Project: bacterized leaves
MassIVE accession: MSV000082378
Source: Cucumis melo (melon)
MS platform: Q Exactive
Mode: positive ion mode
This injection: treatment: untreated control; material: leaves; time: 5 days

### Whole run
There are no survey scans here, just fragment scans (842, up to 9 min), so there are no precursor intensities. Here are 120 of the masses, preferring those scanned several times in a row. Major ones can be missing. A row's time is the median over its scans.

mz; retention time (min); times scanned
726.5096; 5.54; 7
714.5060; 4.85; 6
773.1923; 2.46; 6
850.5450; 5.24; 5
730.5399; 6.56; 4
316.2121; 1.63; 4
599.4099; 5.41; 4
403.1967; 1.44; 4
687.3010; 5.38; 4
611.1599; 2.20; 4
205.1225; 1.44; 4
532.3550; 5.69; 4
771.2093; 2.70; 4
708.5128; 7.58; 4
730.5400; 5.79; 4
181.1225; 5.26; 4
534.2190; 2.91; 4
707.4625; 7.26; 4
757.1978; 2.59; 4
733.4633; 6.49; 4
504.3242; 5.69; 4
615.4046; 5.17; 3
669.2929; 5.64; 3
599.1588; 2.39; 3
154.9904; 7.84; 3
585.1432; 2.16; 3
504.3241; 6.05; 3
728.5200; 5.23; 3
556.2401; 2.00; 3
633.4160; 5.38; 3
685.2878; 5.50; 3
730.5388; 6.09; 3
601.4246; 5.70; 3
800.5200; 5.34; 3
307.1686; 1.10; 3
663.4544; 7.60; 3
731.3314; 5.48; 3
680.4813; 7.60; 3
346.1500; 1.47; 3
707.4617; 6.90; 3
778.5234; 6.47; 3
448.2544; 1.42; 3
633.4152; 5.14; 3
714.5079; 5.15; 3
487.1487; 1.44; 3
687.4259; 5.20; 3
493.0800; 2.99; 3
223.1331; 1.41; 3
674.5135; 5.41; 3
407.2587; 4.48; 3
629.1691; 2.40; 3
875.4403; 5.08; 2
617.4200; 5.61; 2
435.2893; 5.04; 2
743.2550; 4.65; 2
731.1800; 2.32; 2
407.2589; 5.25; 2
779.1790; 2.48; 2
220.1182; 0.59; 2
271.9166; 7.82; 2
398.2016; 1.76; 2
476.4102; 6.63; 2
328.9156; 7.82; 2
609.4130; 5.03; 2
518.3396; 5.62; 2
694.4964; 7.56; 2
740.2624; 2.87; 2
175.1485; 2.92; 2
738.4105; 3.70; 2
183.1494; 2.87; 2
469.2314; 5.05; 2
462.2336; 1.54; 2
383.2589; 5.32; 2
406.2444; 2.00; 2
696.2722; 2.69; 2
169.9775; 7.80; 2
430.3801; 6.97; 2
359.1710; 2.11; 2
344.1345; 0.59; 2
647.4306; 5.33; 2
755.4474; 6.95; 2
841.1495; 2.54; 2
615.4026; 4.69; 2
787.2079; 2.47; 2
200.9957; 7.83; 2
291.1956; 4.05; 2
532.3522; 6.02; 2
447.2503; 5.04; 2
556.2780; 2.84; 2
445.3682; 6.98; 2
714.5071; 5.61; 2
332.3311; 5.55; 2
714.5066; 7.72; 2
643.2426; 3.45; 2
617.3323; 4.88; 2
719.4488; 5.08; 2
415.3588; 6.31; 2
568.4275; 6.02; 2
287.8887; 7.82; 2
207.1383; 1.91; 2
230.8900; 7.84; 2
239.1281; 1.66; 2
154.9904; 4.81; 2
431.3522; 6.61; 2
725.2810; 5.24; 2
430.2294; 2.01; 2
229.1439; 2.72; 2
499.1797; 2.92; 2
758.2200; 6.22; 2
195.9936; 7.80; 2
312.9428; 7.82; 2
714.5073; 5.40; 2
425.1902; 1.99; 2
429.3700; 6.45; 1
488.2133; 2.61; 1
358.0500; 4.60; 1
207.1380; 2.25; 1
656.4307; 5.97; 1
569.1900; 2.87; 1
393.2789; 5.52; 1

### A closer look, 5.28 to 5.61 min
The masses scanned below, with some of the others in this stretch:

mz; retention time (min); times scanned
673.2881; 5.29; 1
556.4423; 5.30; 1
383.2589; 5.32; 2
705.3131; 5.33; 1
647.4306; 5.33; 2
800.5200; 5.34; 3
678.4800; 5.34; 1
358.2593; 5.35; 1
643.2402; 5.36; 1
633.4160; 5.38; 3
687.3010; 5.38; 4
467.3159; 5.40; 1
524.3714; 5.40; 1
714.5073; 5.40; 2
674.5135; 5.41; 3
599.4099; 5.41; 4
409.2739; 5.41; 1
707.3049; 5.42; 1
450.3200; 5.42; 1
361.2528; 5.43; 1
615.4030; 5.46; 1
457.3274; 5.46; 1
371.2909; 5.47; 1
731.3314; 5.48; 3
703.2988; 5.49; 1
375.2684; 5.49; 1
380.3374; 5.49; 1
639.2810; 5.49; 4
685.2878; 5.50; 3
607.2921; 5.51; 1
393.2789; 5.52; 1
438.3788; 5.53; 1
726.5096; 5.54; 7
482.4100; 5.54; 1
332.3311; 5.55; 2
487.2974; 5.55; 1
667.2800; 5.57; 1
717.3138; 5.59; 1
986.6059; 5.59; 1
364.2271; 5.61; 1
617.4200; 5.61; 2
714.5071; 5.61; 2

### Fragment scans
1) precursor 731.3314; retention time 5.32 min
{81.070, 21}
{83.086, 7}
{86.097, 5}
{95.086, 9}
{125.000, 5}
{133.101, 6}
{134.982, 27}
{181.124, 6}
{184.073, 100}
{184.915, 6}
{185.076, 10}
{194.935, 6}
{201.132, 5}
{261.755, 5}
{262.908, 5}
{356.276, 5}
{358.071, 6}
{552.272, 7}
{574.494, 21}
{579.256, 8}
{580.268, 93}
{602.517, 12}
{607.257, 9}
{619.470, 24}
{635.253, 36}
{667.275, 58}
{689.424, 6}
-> By mass alone: 133.101 C10H13+, 95.086 C7H11+, 86.097 C5H12N+, 83.086 C6H11+, 81.070 C6H9+.

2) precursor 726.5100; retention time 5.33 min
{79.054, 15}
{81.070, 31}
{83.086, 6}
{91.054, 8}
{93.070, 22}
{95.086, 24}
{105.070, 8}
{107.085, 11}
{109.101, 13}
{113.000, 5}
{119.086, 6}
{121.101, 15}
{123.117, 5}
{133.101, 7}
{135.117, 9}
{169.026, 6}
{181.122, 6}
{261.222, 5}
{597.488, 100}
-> [M+NH4]+ of C40H69O8P; a weak lead is CCC=CCC=CCC=CCCCCCCCC(=O)OC(COC(=O)CCCCCCCC=CCC=CCCCCC)COP(=O)(O)OC or something close to it. Confidence 0.66. Class: Glycerophospholipids.
Peak formulas, by exact mass:
261.222: C18H29O+
181.122: C11H17O2+
169.026: C4H10O5P+
135.117: C10H15+
133.101: C10H13+
123.117: C9H15+
121.101: C9H13+
119.086: C9H11+
113.000: CH6O4P+
109.101: C8H13+
107.085: C8H11+
105.070: C8H9+
95.086: C7H11+
93.070: C7H9+
91.054: C7H7+
83.086: C6H11+
81.070: C6H9+
79.054: C6H7+

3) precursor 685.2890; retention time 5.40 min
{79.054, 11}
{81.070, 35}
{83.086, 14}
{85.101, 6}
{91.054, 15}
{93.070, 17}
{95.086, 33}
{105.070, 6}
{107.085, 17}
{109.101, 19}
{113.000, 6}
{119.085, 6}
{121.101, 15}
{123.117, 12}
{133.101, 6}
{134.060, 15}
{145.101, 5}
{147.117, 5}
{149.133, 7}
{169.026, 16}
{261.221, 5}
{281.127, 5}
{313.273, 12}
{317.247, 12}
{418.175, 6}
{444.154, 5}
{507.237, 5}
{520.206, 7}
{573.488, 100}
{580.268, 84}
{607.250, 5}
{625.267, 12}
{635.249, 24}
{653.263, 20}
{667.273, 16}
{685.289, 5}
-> Likely formula C37H40N4O9 ([M+H]+, ion C37H41N4O9+). Confidence 0.86. Class: Tetrapyrroles and derivatives. This scan alone may not settle the call.
Peak formulas, by exact mass:
685.289: precursor
653.263: C36H37N4O8+ (loss of CH4O)
635.249: C36H35N4O7+
625.267: C35H37N4O7+ (loss of C2H4O2)
520.206: C28H30N3O7+
418.175: C24H24N3O4+
317.247: C21H33O2+
261.221: C18H29O+
149.133: C11H17+
147.117: C11H15+
145.101: C11H13+
134.060: C8H8NO+
133.101: C10H13+
123.117: C9H15+
121.101: C9H13+
119.085: C9H11+
109.101: C8H13+
107.085: C8H11+
105.070: C8H9+
95.086: C7H11+
93.070: C7H9+
91.054: C7H7+
85.101: C6H13+
83.086: C6H11+
81.070: C6H9+
79.054: C6H7+

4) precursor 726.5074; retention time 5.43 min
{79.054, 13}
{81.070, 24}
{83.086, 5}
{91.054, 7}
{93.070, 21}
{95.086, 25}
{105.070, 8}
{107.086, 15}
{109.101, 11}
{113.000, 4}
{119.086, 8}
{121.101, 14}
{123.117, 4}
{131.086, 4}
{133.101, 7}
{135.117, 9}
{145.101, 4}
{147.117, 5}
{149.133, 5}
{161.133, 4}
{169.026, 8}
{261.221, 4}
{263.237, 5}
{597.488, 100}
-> [M+NH4]+ of C40H69O8P; a weak lead is CCC=CCC=CCC=CCCCCCCCC(=O)OC(COC(=O)CCCCCCCC=CCC=CCCCCC)COP(=O)(O)OC or something close to it. Confidence 0.66. Class: Glycerophospholipids.
Peak formulas, by exact mass:
263.237: C18H31O+
169.026: C4H10O5P+
161.133: C12H17+
149.133: C11H17+
147.117: C11H15+
145.101: C11H13+
135.117: C10H15+
133.101: C10H13+
131.086: C10H11+
123.117: C9H15+
121.101: C9H13+
119.086: C9H11+
109.101: C8H13+
107.086: C8H11+
105.070: C8H9+
95.086: C7H11+
93.070: C7H9+
91.054: C7H7+
83.086: C6H11+
81.070: C6H9+
79.054: C6H7+

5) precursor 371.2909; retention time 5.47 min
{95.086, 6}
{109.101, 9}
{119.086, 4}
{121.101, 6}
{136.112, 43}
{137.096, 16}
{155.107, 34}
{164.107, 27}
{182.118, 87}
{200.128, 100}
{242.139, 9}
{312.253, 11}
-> The ion is C20H39N2O4+. Confidence 1.00. Class: Fatty Acyls.
Peak formulas, by exact mass:
312.253: C18H34NO3+ (loss of C2H5NO)
242.139: C12H20NO4+
200.128: C10H18NO3+
182.118: C10H16NO2+
164.107: C10H14NO+
155.107: C9H15O2+
137.096: C9H13O+
136.112: C9H14N+
121.101: C9H13+
119.086: C9H11+
109.101: C8H13+
95.086: C7H11+

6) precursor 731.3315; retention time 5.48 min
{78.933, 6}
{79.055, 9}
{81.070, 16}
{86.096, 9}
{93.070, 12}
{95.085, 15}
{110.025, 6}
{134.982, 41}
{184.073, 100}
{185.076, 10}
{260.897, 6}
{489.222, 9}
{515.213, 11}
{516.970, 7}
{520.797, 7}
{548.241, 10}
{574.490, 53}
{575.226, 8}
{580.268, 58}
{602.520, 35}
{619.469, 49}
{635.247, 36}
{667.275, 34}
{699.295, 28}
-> By mass alone: 95.085 C7H11+, 93.070 C7H9+, 86.096 C5H12N+, 81.070 C6H9+, 79.055 C6H7+.

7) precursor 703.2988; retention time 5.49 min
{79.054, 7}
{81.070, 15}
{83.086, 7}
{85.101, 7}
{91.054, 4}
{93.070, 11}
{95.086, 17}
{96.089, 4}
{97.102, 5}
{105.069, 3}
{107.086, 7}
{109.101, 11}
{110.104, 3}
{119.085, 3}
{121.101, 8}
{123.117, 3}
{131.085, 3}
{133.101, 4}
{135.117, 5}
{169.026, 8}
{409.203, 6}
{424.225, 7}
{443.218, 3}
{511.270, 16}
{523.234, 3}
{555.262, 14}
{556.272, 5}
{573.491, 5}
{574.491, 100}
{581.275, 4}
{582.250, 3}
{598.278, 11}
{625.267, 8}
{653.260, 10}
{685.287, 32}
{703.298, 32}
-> Likely formula C37H42N4O10 ([M+H]+, ion C37H43N4O10+). Confidence 0.71.
Peak formulas, by exact mass:
703.298: precursor
685.287: C37H41N4O9+ (loss of H2O)
653.260: C36H37N4O8+
625.267: C35H37N4O7+ (loss of C2H6O3)
556.272: C34H38NO6+
555.262: C32H35N4O5+
409.203: C26H25N4O+
135.117: C10H15+
121.101: C9H13+
109.101: C8H13+
107.086: C8H11+
97.102: C7H13+
95.086: C7H11+
93.070: C7H9+
85.101: C6H13+
83.086: C6H11+
81.070: C6H9+
79.054: C6H7+

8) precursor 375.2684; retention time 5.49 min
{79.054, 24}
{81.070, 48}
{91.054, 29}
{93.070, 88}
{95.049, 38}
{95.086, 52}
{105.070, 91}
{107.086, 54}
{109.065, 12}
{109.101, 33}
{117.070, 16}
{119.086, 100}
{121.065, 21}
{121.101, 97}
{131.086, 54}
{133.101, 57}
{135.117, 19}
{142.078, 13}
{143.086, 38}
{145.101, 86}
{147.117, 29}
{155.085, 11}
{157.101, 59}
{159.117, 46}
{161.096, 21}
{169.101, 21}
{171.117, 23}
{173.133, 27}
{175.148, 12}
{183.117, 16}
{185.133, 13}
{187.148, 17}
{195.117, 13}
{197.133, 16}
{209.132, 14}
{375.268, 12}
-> Ion formula probably C27H35O+. Confidence 0.74.
Chance of each structure:
0.13 3-hydroxy-10'-apo-alpha-carotenal, CC(C=CC=O)=CC=CC=C(C)C=CC=C(C)C=CC1C(C)=CC(O)CC1(C)C as [M+H-H2O]+
0.09 CC(C=CC=O)=CC=CC=C(C)C=CC=C(C)C=CC1C(C)=CC=CC1(C)C as [M+H]+ (in silico)
0.78 something else
Peak formulas, by exact mass:
375.268: precursor
209.132: C16H17+
197.133: C15H17+
195.117: C15H15+
187.148: C14H19+
185.133: C14H17+
183.117: C14H15+
175.148: C13H19+
173.133: C13H17+
171.117: C13H15+
169.101: C13H13+
161.096: C11H13O+
159.117: C12H15+
157.101: C12H13+
155.085: C12H11+
147.117: C11H15+
145.101: C11H13+
143.086: C11H11+
142.078: C11H10+•
135.117: C10H15+
133.101: C10H13+
131.086: C10H11+
121.101: C9H13+
121.065: C8H9O+
119.086: C9H11+
117.070: C9H9+
109.101: C8H13+
109.065: C7H9O+
107.086: C8H11+
105.070: C8H9+
95.086: C7H11+
95.049: C6H7O+
93.070: C7H9+
91.054: C7H7+
81.070: C6H9+
79.054: C6H7+

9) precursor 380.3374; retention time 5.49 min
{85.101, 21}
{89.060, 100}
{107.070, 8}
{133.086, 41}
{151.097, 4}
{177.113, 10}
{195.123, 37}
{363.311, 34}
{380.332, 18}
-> [M+NH4]+ of C20H42O5; probably 3,6,9,12-Tetraoxatetracosan-1-ol, CCCCCCCCCCCCOCCOCCOCCOCCO or a near isomer. Confidence 0.82. Class: Organooxygen compounds.
Peak formulas, by exact mass:
363.311: C20H43O5+ (loss of NH3)
195.123: C8H19O5+
151.097: C6H15O4+
107.070: C4H11O3+
85.101: C6H13+

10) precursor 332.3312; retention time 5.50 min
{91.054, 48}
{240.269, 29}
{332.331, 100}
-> [M]+ of C23H42N: Benzyl-dimethyl-tetradecylammonium, CCCCCCCCCCCCCC[N+](C)(C)Cc1ccccc1, or an isomer much like it. Confidence 0.97. Class: Benzene and substituted derivatives.
Peak formulas, by exact mass:
332.331: precursor
240.269: C16H34N+ (loss of C7H8)
91.054: C7H7+

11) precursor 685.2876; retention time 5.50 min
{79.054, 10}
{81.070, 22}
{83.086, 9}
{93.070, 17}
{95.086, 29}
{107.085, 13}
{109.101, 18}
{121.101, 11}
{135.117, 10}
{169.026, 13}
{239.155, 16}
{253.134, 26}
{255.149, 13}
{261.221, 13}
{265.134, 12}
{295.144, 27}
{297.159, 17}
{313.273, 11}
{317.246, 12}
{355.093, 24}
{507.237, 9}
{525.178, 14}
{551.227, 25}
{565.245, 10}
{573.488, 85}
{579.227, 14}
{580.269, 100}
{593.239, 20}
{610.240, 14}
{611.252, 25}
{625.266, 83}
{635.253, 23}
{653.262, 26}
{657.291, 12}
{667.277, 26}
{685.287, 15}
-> Appears at about the same time as scan 7, and the two masses fit one molecule, C37H42N4O10, as [M+H]+ there and [M+H-H2O]+ here. That would make the ion C37H41N4O9+.
Peak formulas, by exact mass:
685.287: precursor
667.277: C37H39N4O8+ (loss of H2O)
657.291: C36H41N4O8+ (loss of CO)
653.262: C36H37N4O8+ (loss of CH4O)
625.266: C35H37N4O7+ (loss of C2H4O2)
611.252: C34H35N4O7+ (loss of C3H6O2)
593.239: C34H33N4O6+ (loss of C3H8O3)
580.269: C36H38NO6+
579.227: C35H33NO7+•
525.178: C29H25N4O6+
355.093: C18H15N2O6+
317.246: C19H31N3O+•
297.159: C18H21N2O2+
295.144: C18H19N2O2+
265.134: C17H17N2O+
261.221: C18H29O+
255.149: C16H19N2O+
253.134: C16H17N2O+
239.155: C16H19N2+
135.117: C10H15+
121.101: C9H13+
109.101: C8H13+
107.085: C8H11+
95.086: C7H11+
93.070: C7H9+
83.086: C6H11+
81.070: C6H9+
79.054: C6H7+

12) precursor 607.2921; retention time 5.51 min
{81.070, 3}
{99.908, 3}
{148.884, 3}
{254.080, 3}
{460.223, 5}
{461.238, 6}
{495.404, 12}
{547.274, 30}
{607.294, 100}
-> Ion formula probably C36H39N4O5+.

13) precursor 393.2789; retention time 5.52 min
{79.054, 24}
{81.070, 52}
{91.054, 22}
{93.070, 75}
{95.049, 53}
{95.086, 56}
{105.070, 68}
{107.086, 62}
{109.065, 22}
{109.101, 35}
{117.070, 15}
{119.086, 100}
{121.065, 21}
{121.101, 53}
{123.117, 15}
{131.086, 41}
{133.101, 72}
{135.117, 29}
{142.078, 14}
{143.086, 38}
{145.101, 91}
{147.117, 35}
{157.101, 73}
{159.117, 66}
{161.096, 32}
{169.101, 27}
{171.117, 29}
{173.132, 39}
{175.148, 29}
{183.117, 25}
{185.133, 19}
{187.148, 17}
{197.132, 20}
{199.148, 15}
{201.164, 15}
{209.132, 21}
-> Likely formula C27H36O2 ([M+H]+, ion C27H37O2+). Confidence 0.75. Class: Prenol lipids.
Chance of each structure for C27H36O2 [M+H]+:
0.37 3-hydroxy-10'-apo-alpha-carotenal, CC(C=CC=O)=CC=CC=C(C)C=CC=C(C)C=CC1C(C)=CC(O)CC1(C)C
0.63 something else
Peak formulas, by exact mass:
209.132: C16H17+
201.164: C15H21+
199.148: C15H19+
197.132: C15H17+
187.148: C14H19+
185.133: C14H17+
183.117: C14H15+
175.148: C13H19+
173.132: C13H17+
171.117: C13H15+
169.101: C13H13+
161.096: C11H13O+
159.117: C12H15+
157.101: C12H13+
147.117: C11H15+
145.101: C11H13+
143.086: C11H11+
142.078: C11H10+•
135.117: C10H15+
133.101: C10H13+
131.086: C10H11+
123.117: C9H15+
121.101: C9H13+
121.065: C8H9O+
119.086: C9H11+
117.070: C9H9+
109.101: C8H13+
109.065: C7H9O+
107.086: C8H11+
105.070: C8H9+
95.086: C7H11+
95.049: C6H7O+
93.070: C7H9+
91.054: C7H7+
81.070: C6H9+
79.054: C6H7+

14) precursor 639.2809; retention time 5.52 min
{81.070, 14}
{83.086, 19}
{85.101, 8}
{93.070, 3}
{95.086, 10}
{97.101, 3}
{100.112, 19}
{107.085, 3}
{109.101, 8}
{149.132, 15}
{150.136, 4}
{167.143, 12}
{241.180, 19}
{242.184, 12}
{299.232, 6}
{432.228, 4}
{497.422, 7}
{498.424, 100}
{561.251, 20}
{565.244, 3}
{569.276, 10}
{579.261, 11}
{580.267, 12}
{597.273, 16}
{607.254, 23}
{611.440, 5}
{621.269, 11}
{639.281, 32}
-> Ion formula probably C36H39N4O7+. Confidence 0.88. Class: Tetrapyrroles and derivatives. This scan alone may not settle the call.
Peak formulas, by exact mass:
639.281: precursor
621.269: C36H37N4O6+ (loss of H2O)
607.254: C35H35N4O6+ (loss of CH4O)
580.267: C34H36N4O5+•
579.261: C34H35N4O5+ (loss of C2H4O2)
569.276: C33H37N4O5+ (loss of C3H2O2)
561.251: C34H33N4O4+ (loss of C2H6O3)
241.180: C14H25O3+
167.143: C11H19O+
149.132: C11H17+
109.101: C8H13+
100.112: C6H14N+
95.086: C7H11+
85.101: C6H13+
83.086: C6H11+
81.070: C6H9+

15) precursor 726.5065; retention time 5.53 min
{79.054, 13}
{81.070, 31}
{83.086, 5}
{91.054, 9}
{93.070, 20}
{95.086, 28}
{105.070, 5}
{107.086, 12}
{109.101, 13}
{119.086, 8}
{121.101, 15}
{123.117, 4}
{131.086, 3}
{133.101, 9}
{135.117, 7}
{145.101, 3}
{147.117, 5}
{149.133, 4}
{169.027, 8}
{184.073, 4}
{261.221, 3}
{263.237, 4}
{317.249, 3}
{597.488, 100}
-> [M+NH4]+ of C40H69O8P; a weak lead is CCC=CCC=CCC=CCCCCCCCC(=O)OC(COC(=O)CCCCCCCC=CCC=CCCCCC)COP(=O)(O)OC or something close to it. Confidence 0.66. Class: Glycerophospholipids.
Peak formulas, by exact mass:
263.237: C18H31O+
169.027: C4H10O5P+
149.133: C11H17+
147.117: C11H15+
135.117: C10H15+
133.101: C10H13+
121.101: C9H13+
119.086: C9H11+
109.101: C8H13+
107.086: C8H11+
105.070: C8H9+
95.086: C7H11+
93.070: C7H9+
91.054: C7H7+
83.086: C6H11+
81.070: C6H9+
79.054: C6H7+

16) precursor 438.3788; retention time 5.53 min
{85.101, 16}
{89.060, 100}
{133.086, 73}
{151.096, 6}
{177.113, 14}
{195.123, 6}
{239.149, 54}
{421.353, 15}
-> Likely formula C23H48O6 ([M+NH4]+, ion C23H52NO6+). Confidence 0.99. Class: Organooxygen compounds.
Peak formulas, by exact mass:
421.353: C23H49O6+ (loss of NH3)
239.149: C10H23O6+
195.123: C8H19O5+
151.096: C6H15O4+
85.101: C6H13+

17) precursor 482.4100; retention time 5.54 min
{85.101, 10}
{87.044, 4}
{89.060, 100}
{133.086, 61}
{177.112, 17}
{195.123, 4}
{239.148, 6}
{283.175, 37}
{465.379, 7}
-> By mass alone: 133.086 C6H13O3+, 89.060 C4H9O2+, 85.101 C6H13+. Possible markers: 133.086 (polyethylene glycol unit), 89.060 (polyethylene glycol unit).

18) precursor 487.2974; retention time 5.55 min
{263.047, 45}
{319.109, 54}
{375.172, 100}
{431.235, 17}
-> Tentatively CC(C)(C)c1cc2c(c(C(C)(C)C)c1)OP(=O)(O)Oc1c(cc(C(C)(C)C)cc1C(C)(C)C)C2 (C29H43O4P, [M+H]+). Confidence 0.54. Class: Organic phosphoric acids and derivatives.
Chance of each structure for C29H43O4P [M+H]+:
0.54 CC(C)(C)c1cc2c(c(C(C)(C)C)c1)OP(=O)(O)Oc1c(cc(C(C)(C)C)cc1C(C)(C)C)C2
0.04 CC(C)(C)c1ccc2c(C(C)(C)C)c1Cc1c(C(C)(C)C)ccc(c1C(C)(C)C)OP(=O)(O)O2
0.04 COP1(=O)Oc2c(cc(C(C)(C)C)cc2C(C)(C)C)-c2cc(C(C)(C)C)cc(C(C)(C)C)c2O1
0.04 CC(C)(C)c1cc2c(c(C(C)(C)C)c1)Cc1c(cc(C(C)(C)C)cc1C(C)(C)C)OP(=O)(O)O2
0.34 something else
Peak formulas, by exact mass:
431.235: C25H36O4P+ (loss of C4H8)
375.172: C21H28O4P+
319.109: C17H20O4P+
263.047: C13H12O4P+

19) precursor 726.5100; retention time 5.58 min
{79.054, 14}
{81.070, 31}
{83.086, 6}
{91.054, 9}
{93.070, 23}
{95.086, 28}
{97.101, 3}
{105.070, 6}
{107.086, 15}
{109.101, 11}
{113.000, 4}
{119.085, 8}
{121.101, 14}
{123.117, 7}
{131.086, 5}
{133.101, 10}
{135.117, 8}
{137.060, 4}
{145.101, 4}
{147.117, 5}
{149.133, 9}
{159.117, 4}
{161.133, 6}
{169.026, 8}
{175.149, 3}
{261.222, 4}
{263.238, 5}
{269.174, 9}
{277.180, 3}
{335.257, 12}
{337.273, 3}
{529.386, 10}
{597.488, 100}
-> [M+NH4]+ of C40H69O8P; a weak lead is CCC=CCC=CCC=CCCCCCCCC(=O)OC(COC(=O)CCCCCCCC=CCC=CCCCCC)COP(=O)(O)OC or something close to it. Confidence 0.66.
Peak formulas, by exact mass:
529.386: C26H58O8P+
335.257: C21H35O3+
269.174: C15H25O4+
263.238: C18H31O+
169.026: C4H10O5P+
161.133: C12H17+
159.117: C12H15+
149.133: C11H17+
147.117: C11H15+
135.117: C10H15+
133.101: C10H13+
131.086: C10H11+
123.117: C9H15+
121.101: C9H13+
119.085: C9H11+
113.000: CH6O4P+
109.101: C8H13+
107.086: C8H11+
105.070: C8H9+
95.086: C7H11+
93.070: C7H9+
91.054: C7H7+
83.086: C6H11+
81.070: C6H9+
79.054: C6H7+

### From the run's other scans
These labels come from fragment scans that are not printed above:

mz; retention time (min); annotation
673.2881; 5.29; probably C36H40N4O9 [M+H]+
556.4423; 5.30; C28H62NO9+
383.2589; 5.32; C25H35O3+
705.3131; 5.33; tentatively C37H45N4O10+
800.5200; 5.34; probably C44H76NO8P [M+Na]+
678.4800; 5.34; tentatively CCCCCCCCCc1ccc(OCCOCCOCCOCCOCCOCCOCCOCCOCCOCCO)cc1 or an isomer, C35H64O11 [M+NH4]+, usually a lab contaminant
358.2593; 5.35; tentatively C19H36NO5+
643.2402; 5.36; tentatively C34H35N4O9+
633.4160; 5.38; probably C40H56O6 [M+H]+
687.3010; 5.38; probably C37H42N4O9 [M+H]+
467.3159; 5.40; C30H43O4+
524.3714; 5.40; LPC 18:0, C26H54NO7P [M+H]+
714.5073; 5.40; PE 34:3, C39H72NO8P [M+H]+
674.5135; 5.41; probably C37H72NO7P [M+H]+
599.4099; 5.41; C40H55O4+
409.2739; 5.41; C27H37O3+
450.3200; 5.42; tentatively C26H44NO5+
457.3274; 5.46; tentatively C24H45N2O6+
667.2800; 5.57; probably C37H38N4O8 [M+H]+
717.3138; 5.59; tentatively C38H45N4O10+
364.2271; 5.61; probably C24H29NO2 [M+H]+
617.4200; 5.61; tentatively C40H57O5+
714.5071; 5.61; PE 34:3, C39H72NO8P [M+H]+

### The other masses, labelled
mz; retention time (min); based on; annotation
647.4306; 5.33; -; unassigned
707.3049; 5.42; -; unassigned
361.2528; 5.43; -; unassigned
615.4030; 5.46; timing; probably [M+H-H2O]+ of the molecule that gives 633.4160 (C40H56O6)
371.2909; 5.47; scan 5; C20H39N2O4+
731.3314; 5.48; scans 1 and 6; unassigned
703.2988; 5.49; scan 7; probably C37H42N4O10 [M+H]+
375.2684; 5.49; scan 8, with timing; probably [M+H-H2O]+ of the molecule that gives 393.2789 (C27H36O2)
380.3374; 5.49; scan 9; likely 3,6,9,12-Tetraoxatetracosan-1-ol or an isomer, C20H42O5 [M+NH4]+, usually a lab contaminant
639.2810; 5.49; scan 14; tentatively C36H39N4O7+
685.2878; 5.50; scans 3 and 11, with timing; probably [M+H-H2O]+ of the molecule that gives 703.2988 (C37H42N4O10)
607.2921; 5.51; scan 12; tentatively C36H39N4O5+
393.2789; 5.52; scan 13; probably C27H36O2 [M+H]+
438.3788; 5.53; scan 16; probably C23H48O6 [M+NH4]+
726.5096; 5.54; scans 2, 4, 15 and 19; tentatively CCC=CCC=CCC=CCCCCCCCC(=O)OC(COC(=O)CCCCCCCC=CCC=CCCCCC)COP(=O)(O)OC or an isomer, C40H69O8P [M+NH4]+
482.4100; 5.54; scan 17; unassigned
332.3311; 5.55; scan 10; Benzyl-dimethyl-tetradecylammonium or an isomer, C23H42N [M]+, usually a lab contaminant
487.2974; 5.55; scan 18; tentatively CC(C)(C)c1cc2c(c(C(C)(C)C)c1)OP(=O)(O)Oc1c(cc(C(C)(C)C)cc1C(C)(C)C)C2, C29H43O4P [M+H]+, usually a lab contaminant
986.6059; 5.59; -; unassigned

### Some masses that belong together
- At 5.38 min, 2 masses probably come from one molecule, C40H56O6: 633.4160 [M+H]+ and 615.4030 [M+H-H2O]+.
- At 5.49 min, 2 masses probably come from one molecule, C37H42N4O10: 703.2988 [M+H]+ and 685.2878 [M+H-H2O]+.
- At 5.52 min, 2 masses probably come from one molecule, C27H36O2: 393.2789 [M+H]+ and 375.2684 [M+H-H2O]+.